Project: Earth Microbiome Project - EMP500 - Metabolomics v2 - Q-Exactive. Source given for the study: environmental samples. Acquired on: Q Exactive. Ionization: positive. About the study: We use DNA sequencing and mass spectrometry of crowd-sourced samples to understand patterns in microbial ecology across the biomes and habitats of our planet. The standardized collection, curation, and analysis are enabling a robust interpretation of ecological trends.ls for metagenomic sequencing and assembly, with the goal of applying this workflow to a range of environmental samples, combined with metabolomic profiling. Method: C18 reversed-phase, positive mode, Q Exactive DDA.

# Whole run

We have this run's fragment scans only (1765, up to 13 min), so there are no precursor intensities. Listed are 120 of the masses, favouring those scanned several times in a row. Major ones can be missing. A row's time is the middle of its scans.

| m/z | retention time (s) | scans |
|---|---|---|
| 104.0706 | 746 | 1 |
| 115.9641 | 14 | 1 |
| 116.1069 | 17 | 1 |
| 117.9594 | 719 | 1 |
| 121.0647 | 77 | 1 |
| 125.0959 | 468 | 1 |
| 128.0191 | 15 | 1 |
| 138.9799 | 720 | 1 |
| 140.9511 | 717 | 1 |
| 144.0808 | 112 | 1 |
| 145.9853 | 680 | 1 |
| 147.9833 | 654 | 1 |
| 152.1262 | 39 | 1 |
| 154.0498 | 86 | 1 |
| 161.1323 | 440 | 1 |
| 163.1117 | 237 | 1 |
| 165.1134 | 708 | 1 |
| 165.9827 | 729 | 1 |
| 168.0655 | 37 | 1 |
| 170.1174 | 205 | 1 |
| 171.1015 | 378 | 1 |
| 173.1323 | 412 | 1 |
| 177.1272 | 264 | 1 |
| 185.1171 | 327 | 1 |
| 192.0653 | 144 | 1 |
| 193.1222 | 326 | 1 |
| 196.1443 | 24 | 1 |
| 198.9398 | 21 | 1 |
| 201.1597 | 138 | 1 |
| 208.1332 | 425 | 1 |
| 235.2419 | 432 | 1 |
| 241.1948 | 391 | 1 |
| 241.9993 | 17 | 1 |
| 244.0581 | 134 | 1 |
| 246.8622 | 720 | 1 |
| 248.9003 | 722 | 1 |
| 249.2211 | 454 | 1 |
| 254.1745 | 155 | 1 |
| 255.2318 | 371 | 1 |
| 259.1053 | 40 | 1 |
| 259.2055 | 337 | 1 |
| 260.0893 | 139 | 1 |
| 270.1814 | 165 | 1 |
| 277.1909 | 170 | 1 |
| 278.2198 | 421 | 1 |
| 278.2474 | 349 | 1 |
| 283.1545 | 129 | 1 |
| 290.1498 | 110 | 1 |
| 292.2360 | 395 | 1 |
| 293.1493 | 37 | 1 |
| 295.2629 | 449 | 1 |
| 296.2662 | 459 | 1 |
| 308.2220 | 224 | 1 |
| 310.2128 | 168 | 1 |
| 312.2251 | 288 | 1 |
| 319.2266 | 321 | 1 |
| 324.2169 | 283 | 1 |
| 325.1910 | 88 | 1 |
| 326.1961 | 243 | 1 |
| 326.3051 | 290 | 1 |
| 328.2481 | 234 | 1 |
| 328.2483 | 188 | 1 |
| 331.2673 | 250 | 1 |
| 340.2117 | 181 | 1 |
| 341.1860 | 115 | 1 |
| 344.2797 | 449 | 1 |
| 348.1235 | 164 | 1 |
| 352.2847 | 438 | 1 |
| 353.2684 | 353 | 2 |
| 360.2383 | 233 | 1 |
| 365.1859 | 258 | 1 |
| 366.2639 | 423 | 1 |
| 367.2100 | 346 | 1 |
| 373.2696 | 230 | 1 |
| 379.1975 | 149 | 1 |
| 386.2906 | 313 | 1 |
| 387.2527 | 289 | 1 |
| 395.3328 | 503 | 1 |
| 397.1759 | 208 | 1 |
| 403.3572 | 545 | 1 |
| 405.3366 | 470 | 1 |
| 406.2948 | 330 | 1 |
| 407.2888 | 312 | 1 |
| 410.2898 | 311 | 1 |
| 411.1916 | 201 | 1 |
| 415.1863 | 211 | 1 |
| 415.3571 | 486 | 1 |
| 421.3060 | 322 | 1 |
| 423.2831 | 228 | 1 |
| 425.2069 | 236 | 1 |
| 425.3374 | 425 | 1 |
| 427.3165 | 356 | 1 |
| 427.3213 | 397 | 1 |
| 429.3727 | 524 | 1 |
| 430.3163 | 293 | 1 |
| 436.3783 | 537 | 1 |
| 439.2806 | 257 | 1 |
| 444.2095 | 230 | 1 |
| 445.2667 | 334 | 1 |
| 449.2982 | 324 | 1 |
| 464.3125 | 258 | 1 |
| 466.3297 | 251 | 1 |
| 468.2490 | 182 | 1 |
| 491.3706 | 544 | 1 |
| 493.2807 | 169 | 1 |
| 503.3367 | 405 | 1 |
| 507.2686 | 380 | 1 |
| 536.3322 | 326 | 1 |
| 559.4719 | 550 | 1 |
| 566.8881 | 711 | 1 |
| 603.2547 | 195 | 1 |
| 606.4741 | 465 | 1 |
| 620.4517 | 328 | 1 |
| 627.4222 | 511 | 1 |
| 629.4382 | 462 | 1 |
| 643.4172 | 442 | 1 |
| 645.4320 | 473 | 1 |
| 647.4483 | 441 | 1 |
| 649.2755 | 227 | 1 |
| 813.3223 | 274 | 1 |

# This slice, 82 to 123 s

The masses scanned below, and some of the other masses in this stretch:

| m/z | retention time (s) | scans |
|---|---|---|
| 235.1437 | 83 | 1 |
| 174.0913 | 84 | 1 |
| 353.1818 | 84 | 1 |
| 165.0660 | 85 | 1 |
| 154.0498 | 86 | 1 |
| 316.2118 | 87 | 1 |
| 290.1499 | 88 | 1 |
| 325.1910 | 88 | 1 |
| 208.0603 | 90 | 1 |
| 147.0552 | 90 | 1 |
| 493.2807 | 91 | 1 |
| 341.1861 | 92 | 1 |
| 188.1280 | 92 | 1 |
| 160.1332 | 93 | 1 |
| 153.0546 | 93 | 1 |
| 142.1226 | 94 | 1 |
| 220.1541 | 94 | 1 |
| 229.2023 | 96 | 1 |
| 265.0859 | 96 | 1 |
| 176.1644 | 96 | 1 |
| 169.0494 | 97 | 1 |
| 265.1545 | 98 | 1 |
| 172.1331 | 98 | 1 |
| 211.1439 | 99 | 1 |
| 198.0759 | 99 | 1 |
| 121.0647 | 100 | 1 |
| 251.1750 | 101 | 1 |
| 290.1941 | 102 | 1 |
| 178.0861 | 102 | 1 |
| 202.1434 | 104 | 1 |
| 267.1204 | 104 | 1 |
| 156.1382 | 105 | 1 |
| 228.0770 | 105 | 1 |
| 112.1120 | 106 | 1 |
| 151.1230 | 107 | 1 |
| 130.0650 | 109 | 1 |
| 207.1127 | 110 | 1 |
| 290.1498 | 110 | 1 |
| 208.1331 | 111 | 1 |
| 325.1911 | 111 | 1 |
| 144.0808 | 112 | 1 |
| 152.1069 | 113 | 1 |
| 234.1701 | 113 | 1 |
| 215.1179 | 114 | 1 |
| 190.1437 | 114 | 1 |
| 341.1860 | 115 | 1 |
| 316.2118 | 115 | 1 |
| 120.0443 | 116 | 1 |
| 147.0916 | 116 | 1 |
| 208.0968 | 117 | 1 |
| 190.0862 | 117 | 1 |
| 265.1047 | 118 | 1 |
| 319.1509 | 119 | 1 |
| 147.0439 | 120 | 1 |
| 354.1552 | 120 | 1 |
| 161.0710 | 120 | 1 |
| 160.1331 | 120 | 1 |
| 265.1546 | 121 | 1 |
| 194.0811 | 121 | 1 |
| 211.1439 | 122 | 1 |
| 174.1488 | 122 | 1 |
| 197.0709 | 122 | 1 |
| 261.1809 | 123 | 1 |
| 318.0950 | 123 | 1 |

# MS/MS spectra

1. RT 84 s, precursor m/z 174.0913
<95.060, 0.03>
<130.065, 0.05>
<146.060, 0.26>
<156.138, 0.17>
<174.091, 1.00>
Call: C11H12NO+; most likely C11H11NO as [M+H]+. No structure assigned. Confidence 0.91.
Peak formulas, by exact mass:
- 130.065 C9H8N+ loss of C2H4O
- 146.060 C9H8NO+ loss of C2H4
- 174.091 C11H12NO+ (precursor)

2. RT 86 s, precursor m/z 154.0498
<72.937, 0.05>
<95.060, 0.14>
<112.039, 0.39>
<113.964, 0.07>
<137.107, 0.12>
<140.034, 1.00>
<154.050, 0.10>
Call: C7H8NO3+; most likely C7H7NO3 as [M+H]+. No structure assigned. Confidence 0.92.
Peak formulas, by exact mass:
- 112.039 C5H6NO2+ loss of C2H2O
- 140.034 C6H6NO3+ loss of CH2
- 154.050 C7H8NO3+ (precursor)

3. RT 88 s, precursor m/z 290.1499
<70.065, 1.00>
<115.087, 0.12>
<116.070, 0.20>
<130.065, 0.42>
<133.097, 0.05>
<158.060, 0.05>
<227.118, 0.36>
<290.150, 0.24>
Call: C15H20N3O3+; most likely C15H19N3O3 as [M+H]+. No structure assigned. Confidence 0.98. Likely class: Carboxylic acids and derivatives.
Peak formulas, by exact mass:
- 70.065 C4H8N+
- 115.087 C5H11N2O+
- 116.070 C5H10NO2+
- 130.065 C9H8N+
- 158.060 C10H8NO+
- 227.118 C14H15N2O+ loss of CH5NO2
- 290.150 C15H20N3O3+ (precursor)
Candidates for C15H19N3O3 [M+H]+, with the chance of each:
- 2-amino-5-[[2-(1H-indol-3-yl)acetyl]amino]pentanoic acid, NC(CCCNC(=O)Cc1c[nH]c2ccccc12)C(=O)O (in silico): 20%
- something else: 80%

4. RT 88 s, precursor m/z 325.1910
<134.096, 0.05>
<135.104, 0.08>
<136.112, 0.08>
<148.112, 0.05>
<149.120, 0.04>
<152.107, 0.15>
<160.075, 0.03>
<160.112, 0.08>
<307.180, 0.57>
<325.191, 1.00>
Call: Composition C20H25N2O2+; not identified further. Confidence 1.00. Likely class: Macroline alkaloids.
Peak formulas, by exact mass:
- 134.096 C9H12N+
- 135.104 C9H13N+•
- 136.112 C9H14N+
- 148.112 C10H14N+
- 152.107 C9H14NO+
- 160.075 C10H10NO+
- 160.112 C11H14N+
- 307.180 C20H23N2O+ loss of H2O
- 325.191 C20H25N2O2+ (precursor)

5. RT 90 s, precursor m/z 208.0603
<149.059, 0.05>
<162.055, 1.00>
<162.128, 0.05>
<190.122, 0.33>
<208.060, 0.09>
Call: C10H10NO4+; most likely C10H9NO4 as [M+H]+. No structure assigned. Confidence 0.91.
Peak formulas, by exact mass:
- 149.059 C9H9O2+ loss of CHNO2
- 162.055 C9H8NO2+ loss of CH2O2
- 208.060 C10H10NO4+ (precursor)
Candidates for C10H9NO4 [M+H]+, with the chance of each:
- 2-(6-hydroxy-2-oxo-1,3-dihydroindol-3-yl)acetic acid, O=C(O)CC1C(=O)Nc2cc(O)ccc21: 8%
- 2-(7-hydroxy-2-oxo-1,3-dihydroindol-3-yl)acetic acid, O=C(O)CC1C(=O)Nc2c(O)cccc21: 7%
- 2-(5-hydroxy-2-oxo-1,3-dihydroindol-3-yl)acetic acid, O=C(O)CC1C(=O)Nc2ccc(O)cc21 (in silico): 5%
- something else: 80%

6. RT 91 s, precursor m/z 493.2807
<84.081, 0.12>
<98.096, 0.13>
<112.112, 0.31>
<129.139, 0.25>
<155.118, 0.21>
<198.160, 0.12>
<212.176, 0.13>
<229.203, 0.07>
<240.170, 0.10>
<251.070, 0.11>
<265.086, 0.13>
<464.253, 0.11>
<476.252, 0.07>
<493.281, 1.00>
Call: Tentatively O=C1C2c3cc(ccc3OC2c2ccc(O)cc2)C2CC(O)=NCCCN1CCCCNCCCN2 or a related isomer (C28H36N4O4, [M+H]+). Confidence 0.52. Likely class: 2-arylbenzofuran flavonoids.
Peak formulas, by exact mass:
- 84.081 C5H10N+
- 98.096 C6H12N+
- 112.112 C7H14N+
- 129.139 C7H17N2+
- 155.118 C8H15N2O+
- 198.160 C10H20N3O+
- 212.176 C11H22N3O+
- 229.203 C11H25N4O+
- 240.170 C12H22N3O2+
- 251.070 C16H11O3+
- 265.086 C17H13O3+
- 464.253 C27H34N3O4+ loss of CH3N
- 493.281 C28H37N4O4+ (precursor)
Candidates for C28H36N4O4 [M+H]+, with the chance of each:
- O=C1C2c3cc(ccc3OC2c2ccc(O)cc2)C2CC(O)=NCCCN1CCCCNCCCN2: 42%
- O=C1CC2NCCCNCCCCN(CCCN1)C(=O)C1c3c(cccc32)OC1c1ccc(O)cc1: 13%
- O=C1CC2NCCCNCCCCN(CCCN1)C(=O)C=Cc1ccc(O)c(c1)Oc1ccc2cc1: 6%
- something else: 39%

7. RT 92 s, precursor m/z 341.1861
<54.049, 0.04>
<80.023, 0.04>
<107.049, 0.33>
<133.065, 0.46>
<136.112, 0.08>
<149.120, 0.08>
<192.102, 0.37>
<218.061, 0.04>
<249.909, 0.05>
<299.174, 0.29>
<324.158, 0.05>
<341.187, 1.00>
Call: Composition C20H25N2O3+; not identified further. Confidence 0.97.
Peak formulas, by exact mass:
- 107.049 C7H7O+
- 133.065 C9H9O+
- 136.112 C9H14N+
- 149.120 C10H15N+•
- 192.102 C11H14NO2+
- 341.187 C20H25N2O3+ (precursor)

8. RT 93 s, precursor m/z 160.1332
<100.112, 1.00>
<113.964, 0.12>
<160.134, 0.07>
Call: Composition C8H18NO2+; not identified further. Confidence 1.00. Likely class: Carboxylic acids and derivatives.
Peak formulas, by exact mass:
- 100.112 C6H14N+ loss of C2H4O2
- 160.134 C8H18NO2+ (precursor)

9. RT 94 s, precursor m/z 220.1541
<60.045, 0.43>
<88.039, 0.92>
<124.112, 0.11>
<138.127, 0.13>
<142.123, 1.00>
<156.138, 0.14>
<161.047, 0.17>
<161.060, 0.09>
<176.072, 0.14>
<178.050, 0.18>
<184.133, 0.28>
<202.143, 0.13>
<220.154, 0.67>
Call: Composition C10H22NO4+; not identified further. Confidence 1.00.
Peak formulas, by exact mass:
- 60.045 C2H6NO+
- 88.039 C3H6NO2+
- 124.112 C8H14N+
- 138.127 C9H16N+
- 142.123 C8H16NO+ loss of C2H6O3
- 156.138 C9H18NO+ loss of CH2O2 + H2O
- 184.133 C10H18NO2+ loss of 2 H2O
- 220.154 C10H22NO4+ (precursor)

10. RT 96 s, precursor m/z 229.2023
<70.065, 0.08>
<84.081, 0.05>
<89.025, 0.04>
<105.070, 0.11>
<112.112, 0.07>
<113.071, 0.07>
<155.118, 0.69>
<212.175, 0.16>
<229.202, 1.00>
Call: C11H25N4O+; most likely C11H24N4O as [M+H]+. No structure assigned. Confidence 0.91.
Peak formulas, by exact mass:
- 70.065 C4H8N+
- 84.081 C5H10N+
- 105.070 C8H9+
- 112.112 C7H14N+
- 113.071 C5H9N2O+
- 155.118 C8H15N2O+ loss of C3H10N2
- 212.175 C11H22N3O+ loss of NH3
- 229.202 C11H25N4O+ (precursor)
Candidates for C11H24N4O [M+H]+, with the chance of each:
- NCCCNCCCCN1CCCNC1=O (in silico): 15%
- N-(3-aminopropyl)-N'-(3-isocyanatopropyl)butane-1,4-diamine, NCCCNCCCCNCCCN=C=O: 3%
- something else: 82%

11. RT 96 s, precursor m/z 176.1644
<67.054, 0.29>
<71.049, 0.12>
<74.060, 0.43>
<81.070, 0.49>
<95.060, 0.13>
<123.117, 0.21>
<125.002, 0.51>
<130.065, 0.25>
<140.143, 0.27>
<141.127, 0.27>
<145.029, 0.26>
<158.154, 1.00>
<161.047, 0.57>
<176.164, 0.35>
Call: Composition C9H22NO2+; not identified further. Confidence 0.92.
Peak formulas, by exact mass:
- 67.054 C5H7+
- 71.049 C4H7O+
- 74.060 C3H8NO+
- 81.070 C6H9+
- 123.117 C9H15+ loss of 2 H2O + NH3
- 140.143 C9H18N+ loss of 2 H2O
- 141.127 C9H17O+ loss of H2O + NH3
- 158.154 C9H20NO+ loss of H2O
- 176.164 C9H22NO2+ (precursor)
Candidates for C9H21NO2 [M+H]+, with the chance of each:
- 9-aminononane-1,5-diol, NCCCCC(O)CCCCO: 19%
- 9-aminononane-1,6-diol, NCCCC(O)CCCCCO: 13%
- 9-aminononane-2,5-diol, CC(O)CCC(O)CCCCN: 5%
- something else: 63%

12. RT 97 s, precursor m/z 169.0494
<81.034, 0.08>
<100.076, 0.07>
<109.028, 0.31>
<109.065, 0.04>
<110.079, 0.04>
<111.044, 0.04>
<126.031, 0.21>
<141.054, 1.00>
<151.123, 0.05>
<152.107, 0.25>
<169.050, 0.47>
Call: C8H9O4+; most likely C8H8O4 as [M+H]+. No structure assigned. Confidence 0.82.
Peak formulas, by exact mass:
- 81.034 C5H5O+ loss of C3H4O3
- 109.028 C6H5O2+ loss of C2H4O2
- 111.044 C6H7O2+ loss of C2H2O2
- 126.031 C6H6O3+•
- 141.054 C7H9O3+ loss of CO
- 169.050 C8H9O4+ (precursor)

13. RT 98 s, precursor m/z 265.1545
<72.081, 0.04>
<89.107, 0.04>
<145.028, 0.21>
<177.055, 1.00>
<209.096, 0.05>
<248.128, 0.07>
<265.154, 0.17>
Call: [M+H]+, C14H20N2O3, COc1cc(C=CC(=O)NCCCCN)ccc1O, Feruloylputrescine [level 2] Isomers are not excluded. Belongs to Phenylpropanoids and polyketides > Cinnamic acids and derivatives.
Peak formulas, by exact mass:
- 72.081 C4H10N+
- 89.107 C4H13N2+
- 145.028 C9H5O2+
- 177.055 C10H9O3+ feruloyl acylium
- 248.128 C14H18NO3+ loss of NH3
- 265.154 C14H21N2O3+ (precursor)

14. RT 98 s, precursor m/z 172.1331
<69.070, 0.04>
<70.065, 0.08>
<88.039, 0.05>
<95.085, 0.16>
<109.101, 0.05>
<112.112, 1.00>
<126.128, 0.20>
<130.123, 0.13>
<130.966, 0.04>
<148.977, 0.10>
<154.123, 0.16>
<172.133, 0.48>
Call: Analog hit: 1-acetamido-4-methylcyclohexane-1-carboxylic acid | CC(=O)NC1(C(=O)O)CCC(C)CC1 | [M+H]+ | delta -27.9949 | -CO. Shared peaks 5, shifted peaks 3. That gives C9H17NO2 ([M+H]+). The formula is firmer than the structure.
Peak formulas, by exact mass:
- 69.070 C5H9+
- 70.065 C4H8N+
- 95.085 C7H11+ loss of C2H7NO2
- 112.112 C7H14N+ loss of C2H4O2
- 126.128 C8H16N+ loss of CH2O2
- 130.123 C7H16NO+ loss of C2H2O
- 154.123 C9H16NO+ loss of H2O
- 172.133 C9H18NO2+ (precursor)

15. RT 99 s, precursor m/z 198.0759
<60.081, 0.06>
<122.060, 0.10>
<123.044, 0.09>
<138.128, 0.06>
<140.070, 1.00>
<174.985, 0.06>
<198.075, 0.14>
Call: Composition C9H12NO4+; not identified further. Confidence 1.00.
Peak formulas, by exact mass:
- 122.060 C7H8NO+ loss of C2H4O3
- 123.044 C7H7O2+ loss of C2H5NO2
- 140.070 C7H10NO2+ loss of C2H2O2
- 198.075 C9H12NO4+ (precursor)

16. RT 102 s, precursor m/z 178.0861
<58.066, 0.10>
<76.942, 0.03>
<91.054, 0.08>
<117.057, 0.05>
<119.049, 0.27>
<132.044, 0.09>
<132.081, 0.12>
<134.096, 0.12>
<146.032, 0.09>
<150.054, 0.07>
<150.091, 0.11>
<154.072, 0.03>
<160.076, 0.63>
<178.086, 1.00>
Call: Composition C10H12NO2+; not identified further. Confidence 0.99.
Peak formulas, by exact mass:
- 58.066 C3H8N+
- 91.054 C7H7+ loss of C3H5NO2
- 119.049 C8H7O+ loss of C2H5NO
- 132.044 C8H6NO+ loss of C2H6O
- 132.081 C9H10N+ loss of CH2O2
- 134.096 C9H12N+ loss of CO2
- 150.054 C8H8NO2+ loss of C2H4
- 150.091 C9H12NO+ loss of CO
- 160.076 C10H10NO+ loss of H2O
- 178.086 C10H12NO2+ (precursor)

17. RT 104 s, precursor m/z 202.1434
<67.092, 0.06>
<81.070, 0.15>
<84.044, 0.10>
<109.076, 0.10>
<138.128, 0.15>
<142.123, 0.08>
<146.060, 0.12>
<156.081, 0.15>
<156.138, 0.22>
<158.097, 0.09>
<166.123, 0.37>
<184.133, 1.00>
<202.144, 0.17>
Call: C10H20NO3+; most likely C10H19NO3 as [M+H]+. No structure assigned. Confidence 0.85.
Peak formulas, by exact mass:
- 81.070 C6H9+
- 84.044 C4H6NO+
- 138.128 C9H16N+ loss of CH2O2 + H2O
- 142.123 C8H16NO+ loss of C2H4O2
- 156.138 C9H18NO+ loss of CH2O2
- 166.123 C10H16NO+ loss of 2 H2O
- 184.133 C10H18NO2+ loss of H2O
- 202.144 C10H20NO3+ (precursor)
Candidates for C10H19NO3 [M+H]+, with the chance of each:
- 4-amino-5-oxodecanoic acid, CCCCCC(=O)C(N)CCC(=O)O: 23%
- 8(S)-Amino-2(R)-methyl-7-oxononanoic acid, CC(N)C(=O)CCCCC(C)C(=O)O: 4%
- something else: 73%

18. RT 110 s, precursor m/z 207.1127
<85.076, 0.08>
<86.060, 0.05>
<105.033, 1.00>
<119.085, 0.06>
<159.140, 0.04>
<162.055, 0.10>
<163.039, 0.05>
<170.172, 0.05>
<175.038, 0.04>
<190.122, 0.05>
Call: C11H15N2O2+; most likely C11H14N2O2 as [M+H]+. No structure assigned. Confidence 0.93.
Peak formulas, by exact mass:
- 85.076 C4H9N2+
- 86.060 C4H8NO+
- 105.033 C7H5O+
- 119.085 C9H11+ loss of C2H4N2O2
- 162.055 C9H8NO2+ loss of C2H7N

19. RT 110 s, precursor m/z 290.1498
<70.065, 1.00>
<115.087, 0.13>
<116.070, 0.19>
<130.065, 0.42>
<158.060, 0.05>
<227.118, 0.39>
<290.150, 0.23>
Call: C15H20N3O3+; most likely C15H19N3O3 as [M+H]+. No structure assigned. Confidence 0.98. Likely class: Carboxylic acids and derivatives.
Peak formulas, by exact mass:
- 70.065 C4H8N+
- 115.087 C5H11N2O+
- 116.070 C5H10NO2+
- 130.065 C9H8N+
- 158.060 C10H8NO+
- 227.118 C14H15N2O+ loss of CH5NO2
- 290.150 C15H20N3O3+ (precursor)
Candidates for C15H19N3O3 [M+H]+, with the chance of each:
- 2-amino-5-[[2-(1H-indol-3-yl)acetyl]amino]pentanoic acid, NC(CCCNC(=O)Cc1c[nH]c2ccccc12)C(=O)O (in silico): 20%
- something else: 80%

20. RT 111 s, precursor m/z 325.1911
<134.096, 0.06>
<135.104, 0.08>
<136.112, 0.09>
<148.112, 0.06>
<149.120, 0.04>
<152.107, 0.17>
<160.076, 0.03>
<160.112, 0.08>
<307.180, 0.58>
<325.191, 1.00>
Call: Composition C20H25N2O2+; not identified further. Confidence 1.00. Likely class: Macroline alkaloids.
Peak formulas, by exact mass:
- 134.096 C9H12N+
- 135.104 C9H13N+•
- 136.112 C9H14N+
- 148.112 C10H14N+
- 152.107 C9H14NO+
- 160.076 C10H10NO+
- 160.112 C11H14N+
- 307.180 C20H23N2O+ loss of H2O
- 325.191 C20H25N2O2+ (precursor)

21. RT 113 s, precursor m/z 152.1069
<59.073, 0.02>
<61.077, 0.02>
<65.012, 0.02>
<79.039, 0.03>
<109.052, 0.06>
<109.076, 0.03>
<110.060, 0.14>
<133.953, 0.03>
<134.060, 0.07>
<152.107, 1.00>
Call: Composition C9H14NO+; not identified further. Possibly formed in the source. Confidence 0.93.
Peak formulas, by exact mass:
- 109.052 C6H7NO+•
- 110.060 C6H8NO+ loss of C3H6
- 152.107 C9H14NO+ (precursor)

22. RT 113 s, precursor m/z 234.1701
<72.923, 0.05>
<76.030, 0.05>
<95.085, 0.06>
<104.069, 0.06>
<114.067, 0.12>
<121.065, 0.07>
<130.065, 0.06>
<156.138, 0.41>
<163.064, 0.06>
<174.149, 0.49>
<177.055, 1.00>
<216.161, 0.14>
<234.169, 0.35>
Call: Composition C11H24NO4+; not identified further. This scan alone may not settle the call.

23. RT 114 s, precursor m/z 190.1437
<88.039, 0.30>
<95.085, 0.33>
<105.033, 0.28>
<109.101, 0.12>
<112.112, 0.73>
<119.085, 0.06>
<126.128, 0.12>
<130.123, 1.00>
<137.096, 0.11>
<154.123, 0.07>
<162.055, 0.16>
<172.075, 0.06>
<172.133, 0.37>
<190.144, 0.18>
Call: C9H20NO3+; most likely C9H19NO3 as [M+H]+. No structure assigned. Confidence 0.98. Likely class: Carboxylic acids and derivatives.
Peak formulas, by exact mass:
- 88.039 C3H6NO2+
- 95.085 C7H11+
- 109.101 C8H13+
- 112.112 C7H14N+ loss of C2H6O3
- 119.085 C9H11+
- 126.128 C8H16N+ loss of CH2O2 + H2O
- 130.123 C7H16NO+ loss of C2H4O2
- 137.096 C9H13O+ loss of 2 H2O + NH3
- 154.123 C9H16NO+ loss of 2 H2O
- 172.133 C9H18NO2+ loss of H2O
- 190.144 C9H20NO3+ (precursor)
Candidates for C9H19NO3 [M+H]+, with the chance of each:
- CCCCCC(O)C(N)CC(=O)O (in silico): 19%
- CCCCC(O)CC(N)CC(=O)O (in silico): 3%
- something else: 78%

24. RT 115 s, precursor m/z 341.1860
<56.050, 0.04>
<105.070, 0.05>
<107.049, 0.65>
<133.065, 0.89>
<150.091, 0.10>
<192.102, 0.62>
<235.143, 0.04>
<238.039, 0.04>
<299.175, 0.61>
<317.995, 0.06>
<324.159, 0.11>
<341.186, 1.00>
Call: Composition C20H25N2O3+; not identified further. Confidence 0.97.
Peak formulas, by exact mass:
- 56.050 C3H6N+
- 105.070 C8H9+
- 107.049 C7H7O+
- 133.065 C9H9O+
- 150.091 C9H12NO+
- 192.102 C11H14NO2+
- 235.143 C13H19N2O2+
- 299.175 C18H23N2O2+ loss of C2H2O
- 324.159 C20H22NO3+ loss of NH3
- 341.186 C20H25N2O3+ (precursor)

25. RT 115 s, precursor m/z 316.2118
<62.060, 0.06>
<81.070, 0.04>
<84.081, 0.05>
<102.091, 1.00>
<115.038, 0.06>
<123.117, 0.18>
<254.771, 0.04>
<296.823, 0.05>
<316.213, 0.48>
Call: C16H30NO5+; most likely C16H29NO5 as [M+H]+. No structure assigned. Confidence 0.90. Likely class: Fatty Acyls.
Peak formulas, by exact mass:
- 62.060 C2H8NO+
- 81.070 C6H9+
- 84.081 C5H10N+
- 102.091 C5H12NO+
- 115.038 C5H7O3+
- 123.117 C9H15+
- 316.213 C16H30NO5+ (precursor)
Candidates for C16H29NO5 [M+H]+, with the chance of each:
- COC(=O)CCC(=O)OCCN1C(C)(C)CC(O)CC1(C)C: 11%
- CC1(C)CC(OC(=O)CCCC(=O)O)CC(C)(C)N1CCO (in silico): 3%
- COC(=O)CCC(=O)OC1CC(C)(C)N(CCO)C(C)(C)C1 (in silico): 3%
- something else: 83%

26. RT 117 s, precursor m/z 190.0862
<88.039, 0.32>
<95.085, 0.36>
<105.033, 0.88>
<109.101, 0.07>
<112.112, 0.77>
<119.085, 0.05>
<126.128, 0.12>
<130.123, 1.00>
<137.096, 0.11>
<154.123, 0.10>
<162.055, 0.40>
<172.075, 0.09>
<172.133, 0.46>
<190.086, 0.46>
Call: C11H12NO2+; most likely C11H11NO2 as [M+H]+. No structure assigned.

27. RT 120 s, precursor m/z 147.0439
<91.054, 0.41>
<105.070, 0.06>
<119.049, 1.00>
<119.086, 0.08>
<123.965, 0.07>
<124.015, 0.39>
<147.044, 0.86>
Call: Composition C9H7O2+; not identified further. Possibly formed in the source. Confidence 1.00.
Peak formulas, by exact mass:
- 91.054 C7H7+ loss of C2O2
- 119.049 C8H7O+ loss of CO
- 147.044 C9H7O2+ (precursor)

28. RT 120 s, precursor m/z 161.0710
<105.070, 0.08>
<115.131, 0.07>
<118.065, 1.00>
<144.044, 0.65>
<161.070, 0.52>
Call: C9H9N2O+; most likely C9H8N2O as [M+H]+. No structure assigned. Confidence 0.99. Likely class: Indoles and derivatives.
Peak formulas, by exact mass:
- 105.070 C8H9+ loss of CN2O
- 118.065 C8H8N+ loss of HNCO
- 144.044 C9H6NO+ loss of NH3
- 161.070 C9H9N2O+ (precursor)
Candidates for C9H8N2O [M+H]+, with the chance of each:
- 1H-indole-3-carboxamide, NC(=O)c1c[nH]c2ccccc12: 19%
- something else: 81%

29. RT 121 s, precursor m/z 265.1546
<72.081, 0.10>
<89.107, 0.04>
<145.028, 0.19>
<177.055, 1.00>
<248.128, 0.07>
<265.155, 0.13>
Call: C14H20N2O3, seen as [M+H]+. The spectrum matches Feruloylputrescine, COc1cc(C=CC(=O)NCCCCN)ccc1O (MSI level 2). Class: Phenylpropanoids and polyketides > Cinnamic acids and derivatives.
Peak formulas, by exact mass:
- 72.081 C4H10N+
- 89.107 C4H13N2+
- 145.028 C9H5O2+
- 177.055 C10H9O3+ feruloyl acylium
- 248.128 C14H18NO3+ loss of NH3
- 265.155 C14H21N2O3+ (precursor)

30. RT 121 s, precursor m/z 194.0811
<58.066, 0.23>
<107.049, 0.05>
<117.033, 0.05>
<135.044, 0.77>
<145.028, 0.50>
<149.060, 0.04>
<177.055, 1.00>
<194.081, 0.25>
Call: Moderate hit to Ferulamide, COc1cc(C=CC(N)=O)ccc1O; C10H11NO3 as [M+H]+. The formula is firmer than the structure. (Phenylpropanoids and polyketides / Cinnamic acids and derivatives).
Peak formulas, by exact mass:
- 117.033 C8H5O+ loss of C2H7NO2
- 135.044 C8H7O2+ loss of C2H5NO
- 145.028 C9H5O2+
- 149.060 C9H9O2+ loss of CH3NO
- 177.055 C10H9O3+ loss of NH3
- 194.081 C10H12NO3+ (precursor)

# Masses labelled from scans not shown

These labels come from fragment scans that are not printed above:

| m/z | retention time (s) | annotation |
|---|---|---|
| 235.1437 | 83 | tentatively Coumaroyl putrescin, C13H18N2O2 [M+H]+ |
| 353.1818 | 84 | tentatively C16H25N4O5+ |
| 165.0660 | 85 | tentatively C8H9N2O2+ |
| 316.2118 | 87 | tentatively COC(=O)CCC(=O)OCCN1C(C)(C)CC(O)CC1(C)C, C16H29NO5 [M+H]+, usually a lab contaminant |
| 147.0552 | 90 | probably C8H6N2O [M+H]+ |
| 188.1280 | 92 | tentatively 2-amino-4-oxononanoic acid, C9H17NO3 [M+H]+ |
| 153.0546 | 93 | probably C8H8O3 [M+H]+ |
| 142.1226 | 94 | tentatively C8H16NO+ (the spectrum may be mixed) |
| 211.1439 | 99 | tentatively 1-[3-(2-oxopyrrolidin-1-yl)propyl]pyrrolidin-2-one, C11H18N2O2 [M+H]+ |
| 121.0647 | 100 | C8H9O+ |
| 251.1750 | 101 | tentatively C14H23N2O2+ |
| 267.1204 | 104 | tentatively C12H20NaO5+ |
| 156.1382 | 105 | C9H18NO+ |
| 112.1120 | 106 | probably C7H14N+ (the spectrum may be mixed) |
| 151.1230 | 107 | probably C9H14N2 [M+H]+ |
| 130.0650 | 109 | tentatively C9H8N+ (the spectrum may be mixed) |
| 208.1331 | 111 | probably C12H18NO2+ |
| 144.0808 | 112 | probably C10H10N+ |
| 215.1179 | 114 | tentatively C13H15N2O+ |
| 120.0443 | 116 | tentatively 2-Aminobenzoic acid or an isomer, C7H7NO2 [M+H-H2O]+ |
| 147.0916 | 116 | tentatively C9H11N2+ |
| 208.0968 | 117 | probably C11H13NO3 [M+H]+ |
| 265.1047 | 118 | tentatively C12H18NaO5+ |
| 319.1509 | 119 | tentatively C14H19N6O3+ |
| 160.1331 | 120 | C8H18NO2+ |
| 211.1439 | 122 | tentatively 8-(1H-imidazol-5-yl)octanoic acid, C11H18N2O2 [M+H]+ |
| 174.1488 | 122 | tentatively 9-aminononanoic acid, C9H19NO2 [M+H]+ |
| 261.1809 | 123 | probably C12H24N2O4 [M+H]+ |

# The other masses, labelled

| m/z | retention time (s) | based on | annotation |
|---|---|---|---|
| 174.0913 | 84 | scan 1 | probably C11H11NO [M+H]+ |
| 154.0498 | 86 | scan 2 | probably C7H7NO3 [M+H]+ |
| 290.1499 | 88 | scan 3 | probably C15H19N3O3 [M+H]+ |
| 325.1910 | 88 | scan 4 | C20H25N2O2+ |
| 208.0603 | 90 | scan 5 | probably C10H9NO4 [M+H]+ |
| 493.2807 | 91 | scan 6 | tentatively O=C1C2c3cc(ccc3OC2c2ccc(O)cc2)C2CC(O)=NCCCN1CCCCNCCCN2 or an isomer, C28H36N4O4 [M+H]+ |
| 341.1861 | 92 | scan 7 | C20H25N2O3+ |
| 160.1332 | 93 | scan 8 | C8H18NO2+ |
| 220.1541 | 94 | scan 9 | C10H22NO4+ |
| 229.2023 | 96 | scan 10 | probably C11H24N4O [M+H]+ |
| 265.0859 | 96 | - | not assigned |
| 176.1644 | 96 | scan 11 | C9H22NO2+ |
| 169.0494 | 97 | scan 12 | probably C8H8O4 [M+H]+ |
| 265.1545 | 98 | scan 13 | putatively Feruloylputrescine, C14H20N2O3 [M+H]+ |
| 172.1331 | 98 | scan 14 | probably C9H17NO2 [M+H]+ |
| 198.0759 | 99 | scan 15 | C9H12NO4+ |
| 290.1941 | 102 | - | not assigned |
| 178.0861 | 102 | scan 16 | C10H12NO2+ |
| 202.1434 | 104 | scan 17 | probably C10H19NO3 [M+H]+ |
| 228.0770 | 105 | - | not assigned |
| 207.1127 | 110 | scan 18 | probably C11H14N2O2 [M+H]+ |
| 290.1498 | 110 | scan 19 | probably C15H19N3O3 [M+H]+ |
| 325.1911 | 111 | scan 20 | C20H25N2O2+ |
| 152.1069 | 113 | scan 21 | C9H14NO+ |
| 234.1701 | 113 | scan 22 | probably C11H24NO4+ |
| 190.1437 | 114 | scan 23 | probably C9H19NO3 [M+H]+ |
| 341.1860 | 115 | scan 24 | C20H25N2O3+ |
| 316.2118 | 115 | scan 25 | probably C16H29NO5 [M+H]+ |
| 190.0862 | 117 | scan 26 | probably C11H11NO2 [M+H]+ |
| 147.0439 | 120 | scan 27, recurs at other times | C9H7O2+ (perhaps background, or a peak's tail) |
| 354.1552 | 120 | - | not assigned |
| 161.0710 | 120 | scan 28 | probably C9H8N2O [M+H]+ |
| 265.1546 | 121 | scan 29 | putatively Feruloylputrescine, C14H20N2O3 [M+H]+ |
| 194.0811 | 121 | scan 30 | tentatively Ferulamide or an isomer, C10H11NO3 [M+H]+ |
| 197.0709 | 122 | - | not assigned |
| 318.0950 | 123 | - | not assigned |